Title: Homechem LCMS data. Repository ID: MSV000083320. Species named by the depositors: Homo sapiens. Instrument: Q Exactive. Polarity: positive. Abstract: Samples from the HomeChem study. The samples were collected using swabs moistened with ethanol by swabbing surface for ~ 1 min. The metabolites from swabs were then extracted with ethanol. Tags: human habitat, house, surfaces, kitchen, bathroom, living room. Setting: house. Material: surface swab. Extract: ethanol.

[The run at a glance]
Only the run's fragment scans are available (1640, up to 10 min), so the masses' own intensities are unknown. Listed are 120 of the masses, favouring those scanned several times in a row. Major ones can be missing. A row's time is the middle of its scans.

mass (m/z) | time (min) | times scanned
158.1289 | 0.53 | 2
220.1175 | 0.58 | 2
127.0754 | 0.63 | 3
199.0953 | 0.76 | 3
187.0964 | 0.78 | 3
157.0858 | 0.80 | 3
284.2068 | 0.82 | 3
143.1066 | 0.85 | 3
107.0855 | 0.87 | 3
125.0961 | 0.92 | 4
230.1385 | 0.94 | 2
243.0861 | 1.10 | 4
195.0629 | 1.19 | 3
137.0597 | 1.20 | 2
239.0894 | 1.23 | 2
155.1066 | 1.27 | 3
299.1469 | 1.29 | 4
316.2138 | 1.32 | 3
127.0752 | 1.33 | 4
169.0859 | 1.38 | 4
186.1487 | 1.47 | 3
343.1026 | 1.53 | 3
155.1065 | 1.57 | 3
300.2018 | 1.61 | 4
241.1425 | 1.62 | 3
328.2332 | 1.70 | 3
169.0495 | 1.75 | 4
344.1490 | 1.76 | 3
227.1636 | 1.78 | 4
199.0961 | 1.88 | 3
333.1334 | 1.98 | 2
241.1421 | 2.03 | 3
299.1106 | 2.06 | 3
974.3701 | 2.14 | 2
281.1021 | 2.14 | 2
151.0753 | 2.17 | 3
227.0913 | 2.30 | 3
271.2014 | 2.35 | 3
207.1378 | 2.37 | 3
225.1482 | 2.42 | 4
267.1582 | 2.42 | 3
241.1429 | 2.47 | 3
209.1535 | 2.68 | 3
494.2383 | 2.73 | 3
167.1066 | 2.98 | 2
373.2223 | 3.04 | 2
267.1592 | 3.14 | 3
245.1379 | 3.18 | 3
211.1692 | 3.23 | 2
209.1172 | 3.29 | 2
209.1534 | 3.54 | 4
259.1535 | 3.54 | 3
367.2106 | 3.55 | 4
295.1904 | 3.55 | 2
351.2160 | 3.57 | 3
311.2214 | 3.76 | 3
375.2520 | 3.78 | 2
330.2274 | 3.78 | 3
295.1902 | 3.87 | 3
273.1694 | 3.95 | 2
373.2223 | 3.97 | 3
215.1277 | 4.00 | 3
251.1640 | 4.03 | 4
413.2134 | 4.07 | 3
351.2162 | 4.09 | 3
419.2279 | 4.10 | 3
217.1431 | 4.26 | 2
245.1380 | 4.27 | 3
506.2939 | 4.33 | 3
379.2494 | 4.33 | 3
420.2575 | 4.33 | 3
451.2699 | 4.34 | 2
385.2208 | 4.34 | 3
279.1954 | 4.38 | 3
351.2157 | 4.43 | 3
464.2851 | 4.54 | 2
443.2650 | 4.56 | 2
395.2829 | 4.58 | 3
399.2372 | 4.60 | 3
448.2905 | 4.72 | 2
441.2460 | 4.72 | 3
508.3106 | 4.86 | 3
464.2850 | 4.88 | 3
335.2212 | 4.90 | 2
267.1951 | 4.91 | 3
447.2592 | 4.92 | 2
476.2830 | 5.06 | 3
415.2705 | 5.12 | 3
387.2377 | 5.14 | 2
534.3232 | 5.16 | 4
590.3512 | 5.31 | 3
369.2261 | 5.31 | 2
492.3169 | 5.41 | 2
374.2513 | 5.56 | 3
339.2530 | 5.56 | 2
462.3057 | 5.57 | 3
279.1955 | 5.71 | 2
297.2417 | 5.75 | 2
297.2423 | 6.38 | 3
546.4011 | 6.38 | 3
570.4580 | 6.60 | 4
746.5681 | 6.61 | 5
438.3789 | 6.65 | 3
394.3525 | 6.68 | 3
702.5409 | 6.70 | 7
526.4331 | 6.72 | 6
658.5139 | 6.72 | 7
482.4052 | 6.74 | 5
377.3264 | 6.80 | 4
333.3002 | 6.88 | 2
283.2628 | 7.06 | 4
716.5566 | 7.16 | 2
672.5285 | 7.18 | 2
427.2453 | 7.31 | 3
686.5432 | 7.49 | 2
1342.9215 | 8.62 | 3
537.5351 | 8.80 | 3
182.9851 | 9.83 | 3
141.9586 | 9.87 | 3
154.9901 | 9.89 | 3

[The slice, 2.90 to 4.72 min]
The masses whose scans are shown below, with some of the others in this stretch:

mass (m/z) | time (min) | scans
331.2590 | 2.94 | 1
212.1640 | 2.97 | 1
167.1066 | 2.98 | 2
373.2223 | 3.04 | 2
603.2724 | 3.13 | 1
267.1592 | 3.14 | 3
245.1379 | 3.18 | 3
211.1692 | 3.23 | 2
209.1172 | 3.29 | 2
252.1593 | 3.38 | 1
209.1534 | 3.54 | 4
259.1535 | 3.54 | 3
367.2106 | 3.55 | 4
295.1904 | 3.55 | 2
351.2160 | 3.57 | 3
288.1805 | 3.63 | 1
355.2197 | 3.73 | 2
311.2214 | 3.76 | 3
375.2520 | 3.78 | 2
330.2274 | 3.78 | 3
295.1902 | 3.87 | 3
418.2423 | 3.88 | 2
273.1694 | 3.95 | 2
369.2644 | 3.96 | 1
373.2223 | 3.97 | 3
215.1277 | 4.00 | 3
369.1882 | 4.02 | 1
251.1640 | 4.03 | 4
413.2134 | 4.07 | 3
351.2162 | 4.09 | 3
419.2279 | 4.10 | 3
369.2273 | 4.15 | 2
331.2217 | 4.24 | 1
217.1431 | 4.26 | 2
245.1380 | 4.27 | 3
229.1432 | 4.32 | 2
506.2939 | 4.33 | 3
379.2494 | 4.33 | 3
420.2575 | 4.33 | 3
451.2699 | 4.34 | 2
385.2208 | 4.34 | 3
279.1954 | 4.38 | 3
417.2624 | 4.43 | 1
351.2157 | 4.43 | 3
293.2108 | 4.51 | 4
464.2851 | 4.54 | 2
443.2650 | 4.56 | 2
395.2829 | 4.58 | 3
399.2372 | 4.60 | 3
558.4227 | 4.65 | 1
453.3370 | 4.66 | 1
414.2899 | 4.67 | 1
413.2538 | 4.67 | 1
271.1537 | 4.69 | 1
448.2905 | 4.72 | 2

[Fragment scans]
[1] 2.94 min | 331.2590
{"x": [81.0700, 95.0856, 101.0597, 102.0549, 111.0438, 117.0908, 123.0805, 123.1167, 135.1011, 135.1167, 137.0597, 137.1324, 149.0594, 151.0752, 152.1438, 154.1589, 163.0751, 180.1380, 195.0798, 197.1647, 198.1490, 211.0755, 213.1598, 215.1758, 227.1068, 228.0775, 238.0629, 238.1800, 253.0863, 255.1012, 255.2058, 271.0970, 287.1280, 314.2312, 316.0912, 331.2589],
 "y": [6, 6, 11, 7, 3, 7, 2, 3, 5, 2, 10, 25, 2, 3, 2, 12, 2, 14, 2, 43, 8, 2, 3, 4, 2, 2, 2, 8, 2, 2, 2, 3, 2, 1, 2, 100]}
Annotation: Likely formula C17H34N2O4 ([M+H]+, ion C17H35N2O4+).
Peak formulas, by exact mass:
331.2589 = precursor
255.2058 = C14H27N2O2+
238.1800 = C14H24NO2+
215.1758 = C11H23N2O2+
213.1598 = C11H21N2O2+
198.1490 = C11H20NO2+
197.1647 = C11H21N2O+
180.1380 = C11H18NO+
154.1589 = C10H20N+
151.0752 = C9H11O2+
149.0594 = C9H9O2+
137.1324 = C10H17+
137.0597 = C8H9O2+
135.1167 = C10H15+
135.1011 = C6H15O3+
123.1167 = C9H15+
117.0908 = C6H13O2+
111.0438 = C6H7O2+
102.0549 = C4H8NO2+
101.0597 = C5H9O2+
95.0856 = C7H11+
81.0700 = C6H9+

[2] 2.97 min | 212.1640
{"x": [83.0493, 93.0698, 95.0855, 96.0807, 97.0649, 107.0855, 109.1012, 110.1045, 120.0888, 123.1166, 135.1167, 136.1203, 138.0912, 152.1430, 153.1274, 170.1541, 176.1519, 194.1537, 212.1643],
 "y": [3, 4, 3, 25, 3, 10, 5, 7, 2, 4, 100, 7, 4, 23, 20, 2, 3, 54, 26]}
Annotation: Composition C12H22NO2+; not identified further.
Peak formulas, by exact mass:
212.1643 = precursor
194.1537 = C12H20NO+
153.1274 = C10H17O+
152.1430 = C10H18N+
135.1167 = C10H15+
109.1012 = C8H13+
107.0855 = C8H11+
96.0807 = C6H10N+
93.0698 = C7H9+

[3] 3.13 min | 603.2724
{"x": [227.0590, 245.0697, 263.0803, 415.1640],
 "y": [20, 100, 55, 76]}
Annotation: Formula candidates: C31H43N2O8S+ 0.11.

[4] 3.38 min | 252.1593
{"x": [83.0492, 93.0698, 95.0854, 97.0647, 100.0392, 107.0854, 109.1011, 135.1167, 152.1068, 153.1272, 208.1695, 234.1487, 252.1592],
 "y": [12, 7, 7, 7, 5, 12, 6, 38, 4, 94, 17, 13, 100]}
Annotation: Likely formula C14H21NO3 ([M+H]+, ion C14H22NO3+).
Peak formulas, by exact mass:
252.1592 = precursor
234.1487 = C14H20NO2+
208.1695 = C13H22NO+
153.1272 = C10H17O+
152.1068 = C9H14NO+
135.1167 = C10H15+
109.1011 = C8H13+
107.0854 = C8H11+
100.0392 = C4H6NO2+
97.0647 = C6H9O+
95.0854 = C7H11+
93.0698 = C7H9+
83.0492 = C5H7O+

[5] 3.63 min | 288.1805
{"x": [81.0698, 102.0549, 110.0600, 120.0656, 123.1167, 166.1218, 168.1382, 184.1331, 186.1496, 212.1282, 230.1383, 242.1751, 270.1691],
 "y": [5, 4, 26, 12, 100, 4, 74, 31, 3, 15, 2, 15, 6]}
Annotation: Likely formula C14H25NO5 ([M+H]+, ion C14H26NO5+).
Peak formulas, by exact mass:
270.1691 = C14H24NO4+
242.1751 = C13H24NO3+
212.1282 = C11H18NO3+
184.1331 = C10H18NO2+
168.1382 = C10H18NO+
123.1167 = C9H15+
120.0656 = C4H10NO3+
110.0600 = C6H8NO+
81.0698 = C6H9+

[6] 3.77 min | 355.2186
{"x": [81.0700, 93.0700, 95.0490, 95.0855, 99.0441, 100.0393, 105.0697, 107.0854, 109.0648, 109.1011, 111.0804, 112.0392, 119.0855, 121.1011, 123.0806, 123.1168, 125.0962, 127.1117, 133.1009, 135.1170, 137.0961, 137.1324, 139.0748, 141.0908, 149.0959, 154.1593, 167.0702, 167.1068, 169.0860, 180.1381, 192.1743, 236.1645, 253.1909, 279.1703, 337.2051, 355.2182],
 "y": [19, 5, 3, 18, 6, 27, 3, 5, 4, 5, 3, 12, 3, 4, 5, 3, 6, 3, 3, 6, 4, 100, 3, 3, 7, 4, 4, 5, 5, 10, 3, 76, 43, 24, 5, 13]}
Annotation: Low-mass fragments fit 149.0959 C10H13O+, 137.1324 C10H17+, 135.1170 C10H15+, 112.0392 C5H6NO2+, 109.1011 C8H13+, 107.0854 C8H11+, 100.0393 C4H6NO2+, 99.0441 C5H7O2+, 95.0855 C7H11+, 81.0700 C6H9+.

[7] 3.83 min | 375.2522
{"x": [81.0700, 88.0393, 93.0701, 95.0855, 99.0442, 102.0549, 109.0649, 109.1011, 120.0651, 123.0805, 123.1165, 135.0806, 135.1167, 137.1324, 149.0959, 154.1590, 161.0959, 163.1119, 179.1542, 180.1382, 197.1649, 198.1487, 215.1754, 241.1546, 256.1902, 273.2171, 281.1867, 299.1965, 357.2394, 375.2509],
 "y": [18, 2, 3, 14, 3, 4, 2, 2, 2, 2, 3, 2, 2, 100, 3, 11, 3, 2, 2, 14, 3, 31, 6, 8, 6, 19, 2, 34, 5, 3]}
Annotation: Composition C23H35O4+; not identified further. A better scan would help confirm this.
Peak formulas, by exact mass:
375.2509 = precursor
137.1324 = C10H17+
95.0855 = C7H11+
81.0700 = C6H9+

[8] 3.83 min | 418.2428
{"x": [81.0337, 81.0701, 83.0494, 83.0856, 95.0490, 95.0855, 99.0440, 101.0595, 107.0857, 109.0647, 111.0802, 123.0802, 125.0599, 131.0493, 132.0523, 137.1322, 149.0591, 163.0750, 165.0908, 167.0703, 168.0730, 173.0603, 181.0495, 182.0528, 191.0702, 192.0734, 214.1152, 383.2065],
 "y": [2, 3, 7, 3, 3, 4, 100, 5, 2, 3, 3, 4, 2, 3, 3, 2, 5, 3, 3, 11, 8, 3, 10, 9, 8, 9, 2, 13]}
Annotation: Mass differences fit H2O + NH3 to 383.2065. Low-mass fragments fit 101.0595 C5H9O2+, 99.0440 C5H7O2+, 83.0494 C5H7O+.

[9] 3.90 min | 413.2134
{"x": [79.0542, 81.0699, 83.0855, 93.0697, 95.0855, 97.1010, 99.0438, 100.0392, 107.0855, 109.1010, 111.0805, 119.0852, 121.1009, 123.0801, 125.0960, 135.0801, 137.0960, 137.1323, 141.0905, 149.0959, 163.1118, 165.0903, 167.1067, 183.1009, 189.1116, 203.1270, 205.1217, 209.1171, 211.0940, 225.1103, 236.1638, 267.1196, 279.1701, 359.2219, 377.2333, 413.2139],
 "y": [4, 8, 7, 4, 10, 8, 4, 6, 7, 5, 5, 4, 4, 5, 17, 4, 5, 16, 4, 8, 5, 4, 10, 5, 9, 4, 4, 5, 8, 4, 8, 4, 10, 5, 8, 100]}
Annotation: Formula candidates: C16H33N2O10+ 0.14. Low-mass fragments fit 163.1118 C11H15O+, 149.0959 C10H13O+, 137.1323 C10H17+, 137.0960 C9H13O+, 123.0801 C8H11O+, 119.0852 C9H11+, 111.0805 C7H11O+, 109.1010 C8H13+, 107.0855 C8H11+, 100.0392 C4H6NO2+, 99.0438 C5H7O2+, 97.1010 C7H13+, 95.0855 C7H11+, 93.0697 C7H9+, 83.0855 C6H11+, 81.0699 C6H9+, 79.0542 C6H7+.

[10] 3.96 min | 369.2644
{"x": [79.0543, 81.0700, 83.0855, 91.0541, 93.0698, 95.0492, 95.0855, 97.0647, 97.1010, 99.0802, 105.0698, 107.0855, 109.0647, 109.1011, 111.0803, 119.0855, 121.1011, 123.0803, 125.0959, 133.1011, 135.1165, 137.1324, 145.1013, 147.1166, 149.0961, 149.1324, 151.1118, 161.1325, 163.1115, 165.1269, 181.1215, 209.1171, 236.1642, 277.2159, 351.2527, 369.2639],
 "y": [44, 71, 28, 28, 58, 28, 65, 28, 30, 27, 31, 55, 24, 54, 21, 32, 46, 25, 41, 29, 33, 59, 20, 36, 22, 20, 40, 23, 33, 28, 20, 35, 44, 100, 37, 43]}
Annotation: Best ion formula, uncertain: C21H37O5+.
Peak formulas, by exact mass:
369.2639 = precursor
351.2527 = C21H35O4+
277.2159 = C18H29O2+
209.1171 = C12H17O3+
181.1215 = C11H17O2+
165.1269 = C11H17O+
163.1115 = C11H15O+
161.1325 = C12H17+
151.1118 = C10H15O+
149.1324 = C11H17+
149.0961 = C10H13O+
147.1166 = C11H15+
145.1013 = C11H13+
137.1324 = C10H17+
135.1165 = C10H15+
133.1011 = C10H13+
123.0803 = C8H11O+
119.0855 = C9H11+
111.0803 = C7H11O+
109.1011 = C8H13+
109.0647 = C7H9O+
107.0855 = C8H11+
105.0698 = C8H9+
99.0802 = C6H11O+
97.1010 = C7H13+
97.0647 = C6H9O+
95.0855 = C7H11+
95.0492 = C6H7O+
93.0698 = C7H9+
91.0541 = C7H7+
83.0855 = C6H11+
81.0700 = C6H9+
79.0543 = C6H7+

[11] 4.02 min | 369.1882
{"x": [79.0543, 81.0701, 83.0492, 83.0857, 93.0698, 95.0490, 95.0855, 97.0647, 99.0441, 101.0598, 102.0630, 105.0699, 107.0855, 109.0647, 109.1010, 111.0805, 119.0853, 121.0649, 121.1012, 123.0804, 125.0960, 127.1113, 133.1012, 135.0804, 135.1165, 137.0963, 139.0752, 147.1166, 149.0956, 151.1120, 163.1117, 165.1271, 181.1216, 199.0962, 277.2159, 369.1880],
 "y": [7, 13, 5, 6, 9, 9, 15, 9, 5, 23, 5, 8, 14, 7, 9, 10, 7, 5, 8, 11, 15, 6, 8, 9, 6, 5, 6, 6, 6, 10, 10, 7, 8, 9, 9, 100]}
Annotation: Best ion formula, uncertain: C17H30NaO7+. Another ion of the same compound would help confirm this.
Peak formulas, by exact mass:
369.1880 = precursor
199.0962 = C10H15O4+
181.1216 = C11H17O2+
165.1271 = C11H17O+
163.1117 = C11H15O+
151.1120 = C10H15O+
149.0956 = C10H13O+
147.1166 = C11H15+
139.0752 = C8H11O2+
137.0963 = C9H13O+
135.1165 = C10H15+
133.1012 = C10H13+
127.1113 = C8H15O+
123.0804 = C8H11O+
121.0649 = C8H9O+
119.0853 = C9H11+
111.0805 = C7H11O+
109.1010 = C8H13+
109.0647 = C7H9O+
107.0855 = C8H11+
105.0699 = C8H9+
101.0598 = C5H9O2+
99.0441 = C5H7O2+
97.0647 = C6H9O+
95.0855 = C7H11+
95.0490 = C6H7O+
93.0698 = C7H9+
83.0857 = C6H11+
83.0492 = C5H7O+
81.0701 = C6H9+
79.0543 = C6H7+

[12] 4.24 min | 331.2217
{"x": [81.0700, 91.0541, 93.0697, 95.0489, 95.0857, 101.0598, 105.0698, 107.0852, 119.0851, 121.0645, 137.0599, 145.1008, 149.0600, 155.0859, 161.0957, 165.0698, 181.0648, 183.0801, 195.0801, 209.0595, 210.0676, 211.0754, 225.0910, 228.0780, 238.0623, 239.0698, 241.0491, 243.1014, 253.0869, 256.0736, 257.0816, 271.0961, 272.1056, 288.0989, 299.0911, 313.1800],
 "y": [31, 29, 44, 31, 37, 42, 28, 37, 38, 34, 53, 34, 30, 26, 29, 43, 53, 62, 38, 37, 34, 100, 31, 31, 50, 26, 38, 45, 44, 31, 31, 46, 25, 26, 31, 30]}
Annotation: Low-mass fragments fit 155.0859 C12H11+, 145.1008 C11H13+, 121.0645 C8H9O+, 119.0851 C9H11+, 107.0852 C8H11+, 105.0698 C8H9+, 101.0598 C5H9O2+, 95.0857 C7H11+, 95.0489 C6H7O+, 93.0697 C7H9+, 91.0541 C7H7+, 81.0700 C6H9+. Possible markers: 91.0541 (benzyl or tropylium).

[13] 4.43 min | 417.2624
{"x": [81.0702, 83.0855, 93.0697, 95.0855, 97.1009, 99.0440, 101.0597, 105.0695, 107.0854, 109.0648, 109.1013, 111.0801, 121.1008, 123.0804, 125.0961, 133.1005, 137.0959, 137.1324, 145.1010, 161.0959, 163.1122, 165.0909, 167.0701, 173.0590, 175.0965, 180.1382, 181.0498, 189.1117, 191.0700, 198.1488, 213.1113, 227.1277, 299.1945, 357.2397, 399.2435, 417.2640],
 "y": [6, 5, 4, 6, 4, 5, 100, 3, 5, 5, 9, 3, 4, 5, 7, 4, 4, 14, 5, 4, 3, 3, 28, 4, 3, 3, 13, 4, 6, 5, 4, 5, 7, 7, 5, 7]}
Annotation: Composition C25H37O5+; not identified further.
Peak formulas, by exact mass:
417.2640 = precursor
227.1277 = C12H19O4+
191.0700 = C11H11O3+
181.0498 = C9H9O4+
173.0590 = C11H9O2+
167.0701 = C9H11O3+
145.1010 = C11H13+
137.1324 = C10H17+
123.0804 = C8H11O+
109.1013 = C8H13+
109.0648 = C7H9O+
107.0854 = C8H11+
101.0597 = C5H9O2+
99.0440 = C5H7O2+
97.1009 = C7H13+
95.0855 = C7H11+
83.0855 = C6H11+
81.0702 = C6H9+

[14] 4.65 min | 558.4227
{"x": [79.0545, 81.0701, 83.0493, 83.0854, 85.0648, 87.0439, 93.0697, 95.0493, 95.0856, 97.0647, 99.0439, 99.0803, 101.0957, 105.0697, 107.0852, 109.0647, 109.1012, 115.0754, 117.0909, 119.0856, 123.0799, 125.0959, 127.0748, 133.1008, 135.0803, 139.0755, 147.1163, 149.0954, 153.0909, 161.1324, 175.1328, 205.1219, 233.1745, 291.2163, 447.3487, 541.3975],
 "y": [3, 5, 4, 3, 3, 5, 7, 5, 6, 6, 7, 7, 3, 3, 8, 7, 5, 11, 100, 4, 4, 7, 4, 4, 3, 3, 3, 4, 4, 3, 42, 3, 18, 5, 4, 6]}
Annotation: Likely PPG (9), CC(O)COC(C)COC(C)COC(C)COC(C)COC(C)COC(C)COC(C)COC(C)CO (C27H56O10, [M+NH4]+).
Ranked candidates for C27H56O10 [M+NH4]+:
PPG (9), CC(O)COC(C)COC(C)COC(C)COC(C)COC(C)COC(C)COC(C)COC(C)CO 81%
none of these 19%
Peak formulas, by exact mass:
291.2163 = C15H31O5+
233.1745 = C12H25O4+
175.1328 = C9H19O3+
149.0954 = C10H13O+
133.1008 = C10H13+
123.0799 = C8H11O+
119.0856 = C9H11+
117.0909 = C6H13O2+
115.0754 = C6H11O2+
109.1012 = C8H13+
109.0647 = C7H9O+
107.0852 = C8H11+
99.0803 = C6H11O+
99.0439 = C5H7O2+
97.0647 = C6H9O+
95.0856 = C7H11+
95.0493 = C6H7O+
93.0697 = C7H9+
87.0439 = C4H7O2+
83.0493 = C5H7O+
81.0701 = C6H9+

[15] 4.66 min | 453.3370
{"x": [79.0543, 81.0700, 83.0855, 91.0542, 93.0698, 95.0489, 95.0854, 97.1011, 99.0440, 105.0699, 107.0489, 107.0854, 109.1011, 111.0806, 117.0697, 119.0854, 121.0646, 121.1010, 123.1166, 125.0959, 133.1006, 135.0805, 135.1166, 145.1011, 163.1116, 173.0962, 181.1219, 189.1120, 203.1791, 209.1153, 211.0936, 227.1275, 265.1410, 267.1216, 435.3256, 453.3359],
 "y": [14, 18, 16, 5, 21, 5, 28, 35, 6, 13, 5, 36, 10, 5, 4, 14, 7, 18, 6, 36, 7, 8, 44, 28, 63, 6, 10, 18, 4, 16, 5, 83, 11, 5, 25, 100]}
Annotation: Best ion formula, uncertain: C30H45O3+.
Peak formulas, by exact mass:
453.3359 = precursor
435.3256 = C30H43O2+
203.1791 = C15H23+
181.1219 = C11H17O2+
173.0962 = C12H13O+
163.1116 = C11H15O+
145.1011 = C11H13+
135.1166 = C10H15+
133.1006 = C10H13+
123.1166 = C9H15+
121.0646 = C8H9O+
119.0854 = C9H11+
117.0697 = C9H9+
111.0806 = C7H11O+
109.1011 = C8H13+
107.0854 = C8H11+
107.0489 = C7H7O+
105.0699 = C8H9+
99.0440 = C5H7O2+
97.1011 = C7H13+
95.0854 = C7H11+
95.0489 = C6H7O+
93.0698 = C7H9+
91.0542 = C7H7+
83.0855 = C6H11+
81.0700 = C6H9+
79.0543 = C6H7+

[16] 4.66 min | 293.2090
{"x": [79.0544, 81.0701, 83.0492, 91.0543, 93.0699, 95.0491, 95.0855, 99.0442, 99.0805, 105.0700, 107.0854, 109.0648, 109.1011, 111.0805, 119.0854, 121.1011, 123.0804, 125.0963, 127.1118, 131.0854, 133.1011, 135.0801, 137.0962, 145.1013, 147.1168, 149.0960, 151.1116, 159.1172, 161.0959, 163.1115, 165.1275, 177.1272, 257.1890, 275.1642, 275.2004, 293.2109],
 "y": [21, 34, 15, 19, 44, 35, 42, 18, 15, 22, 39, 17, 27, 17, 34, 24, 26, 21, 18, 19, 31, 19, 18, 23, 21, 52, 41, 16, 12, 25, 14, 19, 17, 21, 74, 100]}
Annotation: Mass differences fit 2 H2O to 257.1890. Low-mass fragments fit 163.1115 C11H15O+, 127.1118 C8H15O+, 111.0805 C7H11O+, 109.1011 C8H13+, 99.0805 C6H11O+, 99.0442 C5H7O2+, 95.0855 C7H11+, 93.0699 C7H9+, 91.0543 C7H7+, 83.0492 C5H7O+, 81.0701 C6H9+, 79.0544 C6H7+. Possible markers: 91.0543 (benzyl or tropylium).

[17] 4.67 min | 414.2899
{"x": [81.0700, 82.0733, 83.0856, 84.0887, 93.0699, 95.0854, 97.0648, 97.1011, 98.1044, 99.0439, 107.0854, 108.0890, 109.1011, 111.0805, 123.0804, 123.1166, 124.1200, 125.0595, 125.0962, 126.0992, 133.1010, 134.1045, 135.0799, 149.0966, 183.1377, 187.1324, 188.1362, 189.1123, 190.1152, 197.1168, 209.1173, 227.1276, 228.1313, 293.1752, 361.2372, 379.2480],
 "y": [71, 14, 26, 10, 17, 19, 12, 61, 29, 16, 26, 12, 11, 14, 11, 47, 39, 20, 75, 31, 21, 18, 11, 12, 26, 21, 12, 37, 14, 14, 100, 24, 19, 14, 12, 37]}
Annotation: Low-mass fragments fit 149.0966 C10H13O+, 133.1010 C10H13+, 125.0595 C7H9O2+, 123.1166 C9H15+, 123.0804 C8H11O+, 111.0805 C7H11O+, 109.1011 C8H13+, 107.0854 C8H11+, 99.0439 C5H7O2+, 97.1011 C7H13+, 97.0648 C6H9O+, 95.0854 C7H11+, 93.0699 C7H9+, 83.0856 C6H11+, 81.0700 C6H9+.

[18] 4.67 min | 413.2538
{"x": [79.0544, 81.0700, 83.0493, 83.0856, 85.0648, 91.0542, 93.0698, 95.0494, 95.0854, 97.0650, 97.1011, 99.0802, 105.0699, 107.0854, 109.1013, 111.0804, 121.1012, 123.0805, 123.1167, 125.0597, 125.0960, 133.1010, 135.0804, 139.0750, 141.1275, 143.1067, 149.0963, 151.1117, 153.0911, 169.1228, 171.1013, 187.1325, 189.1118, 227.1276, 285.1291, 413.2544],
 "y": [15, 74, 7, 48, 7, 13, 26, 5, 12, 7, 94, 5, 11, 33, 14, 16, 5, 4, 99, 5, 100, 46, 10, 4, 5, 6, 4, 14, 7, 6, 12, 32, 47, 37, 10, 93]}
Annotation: Best ion formula, uncertain: C22H37O7+.
Peak formulas, by exact mass:
413.2544 = precursor
227.1276 = C12H19O4+
189.1118 = C9H17O4+
187.1325 = C10H19O3+
171.1013 = C9H15O3+
169.1228 = C10H17O2+
153.0911 = C9H13O2+
151.1117 = C10H15O+
149.0963 = C10H13O+
143.1067 = C8H15O2+
141.1275 = C9H17O+
133.1010 = C10H13+
125.0597 = C7H9O2+
123.1167 = C9H15+
123.0805 = C8H11O+
111.0804 = C7H11O+
109.1013 = C8H13+
107.0854 = C8H11+
105.0699 = C8H9+
99.0802 = C6H11O+
97.1011 = C7H13+
97.0650 = C6H9O+
95.0854 = C7H11+
95.0494 = C6H7O+
93.0698 = C7H9+
91.0542 = C7H7+
85.0648 = C5H9O+
83.0856 = C6H11+
83.0493 = C5H7O+
81.0700 = C6H9+
79.0544 = C6H7+

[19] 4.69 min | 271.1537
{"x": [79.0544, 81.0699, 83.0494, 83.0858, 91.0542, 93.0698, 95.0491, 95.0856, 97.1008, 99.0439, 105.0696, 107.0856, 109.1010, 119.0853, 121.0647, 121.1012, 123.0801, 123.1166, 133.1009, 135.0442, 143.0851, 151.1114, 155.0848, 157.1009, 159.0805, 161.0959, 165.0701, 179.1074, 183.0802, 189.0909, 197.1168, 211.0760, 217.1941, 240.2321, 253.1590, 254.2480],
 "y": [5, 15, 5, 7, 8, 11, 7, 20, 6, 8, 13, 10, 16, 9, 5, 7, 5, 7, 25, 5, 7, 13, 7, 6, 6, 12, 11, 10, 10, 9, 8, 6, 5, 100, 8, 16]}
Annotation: Mass differences fit C6H10O5 to 109.1010. Low-mass fragments fit 151.1114 C10H15O+, 133.1009 C10H13+, 123.1166 C9H15+, 123.0801 C8H11O+, 121.0647 C8H9O+, 119.0853 C9H11+, 109.1010 C8H13+, 107.0856 C8H11+, 105.0696 C8H9+, 99.0439 C5H7O2+, 97.1008 C7H13+, 95.0856 C7H11+, 95.0491 C6H7O+, 93.0698 C7H9+, 91.0542 C7H7+, 83.0858 C6H11+, 81.0699 C6H9+, 79.0544 C6H7+.

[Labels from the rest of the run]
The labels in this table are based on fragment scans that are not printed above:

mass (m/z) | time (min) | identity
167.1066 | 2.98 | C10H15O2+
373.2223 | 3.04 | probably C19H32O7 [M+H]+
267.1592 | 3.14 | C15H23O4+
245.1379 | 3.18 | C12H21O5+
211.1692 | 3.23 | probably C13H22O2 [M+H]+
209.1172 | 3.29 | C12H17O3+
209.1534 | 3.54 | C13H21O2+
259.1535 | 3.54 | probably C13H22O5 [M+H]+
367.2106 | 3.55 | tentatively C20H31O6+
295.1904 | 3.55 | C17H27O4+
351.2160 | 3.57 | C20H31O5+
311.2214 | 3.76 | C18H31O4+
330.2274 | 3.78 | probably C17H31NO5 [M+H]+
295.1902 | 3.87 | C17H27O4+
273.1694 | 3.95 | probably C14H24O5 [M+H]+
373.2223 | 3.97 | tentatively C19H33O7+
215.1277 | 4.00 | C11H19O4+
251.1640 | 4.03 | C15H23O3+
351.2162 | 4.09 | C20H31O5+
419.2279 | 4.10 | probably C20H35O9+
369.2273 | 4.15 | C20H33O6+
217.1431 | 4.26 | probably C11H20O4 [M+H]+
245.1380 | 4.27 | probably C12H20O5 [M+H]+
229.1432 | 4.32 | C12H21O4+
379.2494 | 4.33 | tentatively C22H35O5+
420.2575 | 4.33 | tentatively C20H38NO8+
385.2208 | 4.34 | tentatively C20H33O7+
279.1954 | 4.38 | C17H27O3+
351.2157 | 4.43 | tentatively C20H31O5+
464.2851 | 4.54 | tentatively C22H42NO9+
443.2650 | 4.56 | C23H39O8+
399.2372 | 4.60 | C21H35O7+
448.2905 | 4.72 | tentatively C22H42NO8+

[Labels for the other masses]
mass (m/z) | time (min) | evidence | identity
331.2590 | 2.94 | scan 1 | probably C17H34N2O4 [M+H]+
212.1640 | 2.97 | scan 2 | C12H22NO2+
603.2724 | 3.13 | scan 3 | not assigned
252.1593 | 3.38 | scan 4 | probably C14H21NO3 [M+H]+
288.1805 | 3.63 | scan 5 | probably C14H25NO5 [M+H]+
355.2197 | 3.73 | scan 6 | not assigned
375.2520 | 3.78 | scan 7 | probably C23H35O4+
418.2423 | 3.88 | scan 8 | not assigned
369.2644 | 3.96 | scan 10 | tentatively C21H37O5+
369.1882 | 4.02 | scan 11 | tentatively C17H30NaO7+
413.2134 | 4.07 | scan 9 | not assigned
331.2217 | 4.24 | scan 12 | not assigned
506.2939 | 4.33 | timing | probably [2M+NH4]+ of the molecule that gives 245.1380 (C12H20O5)
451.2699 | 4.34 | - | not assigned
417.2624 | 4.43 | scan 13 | C25H37O5+
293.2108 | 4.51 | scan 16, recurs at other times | not assigned (perhaps background, or a peak's tail)
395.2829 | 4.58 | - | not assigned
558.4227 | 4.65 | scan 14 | likely PPG (9), C27H56O10 [M+NH4]+, usually a lab contaminant
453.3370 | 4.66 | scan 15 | tentatively C30H45O3+
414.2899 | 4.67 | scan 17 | not assigned
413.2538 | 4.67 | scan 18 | tentatively C22H37O7+
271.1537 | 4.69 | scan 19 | not assigned

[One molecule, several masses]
- At 4.27 min, 2 masses probably come from one molecule, C12H20O5: 245.1380 [M+H]+ and 506.2939 [2M+NH4]+.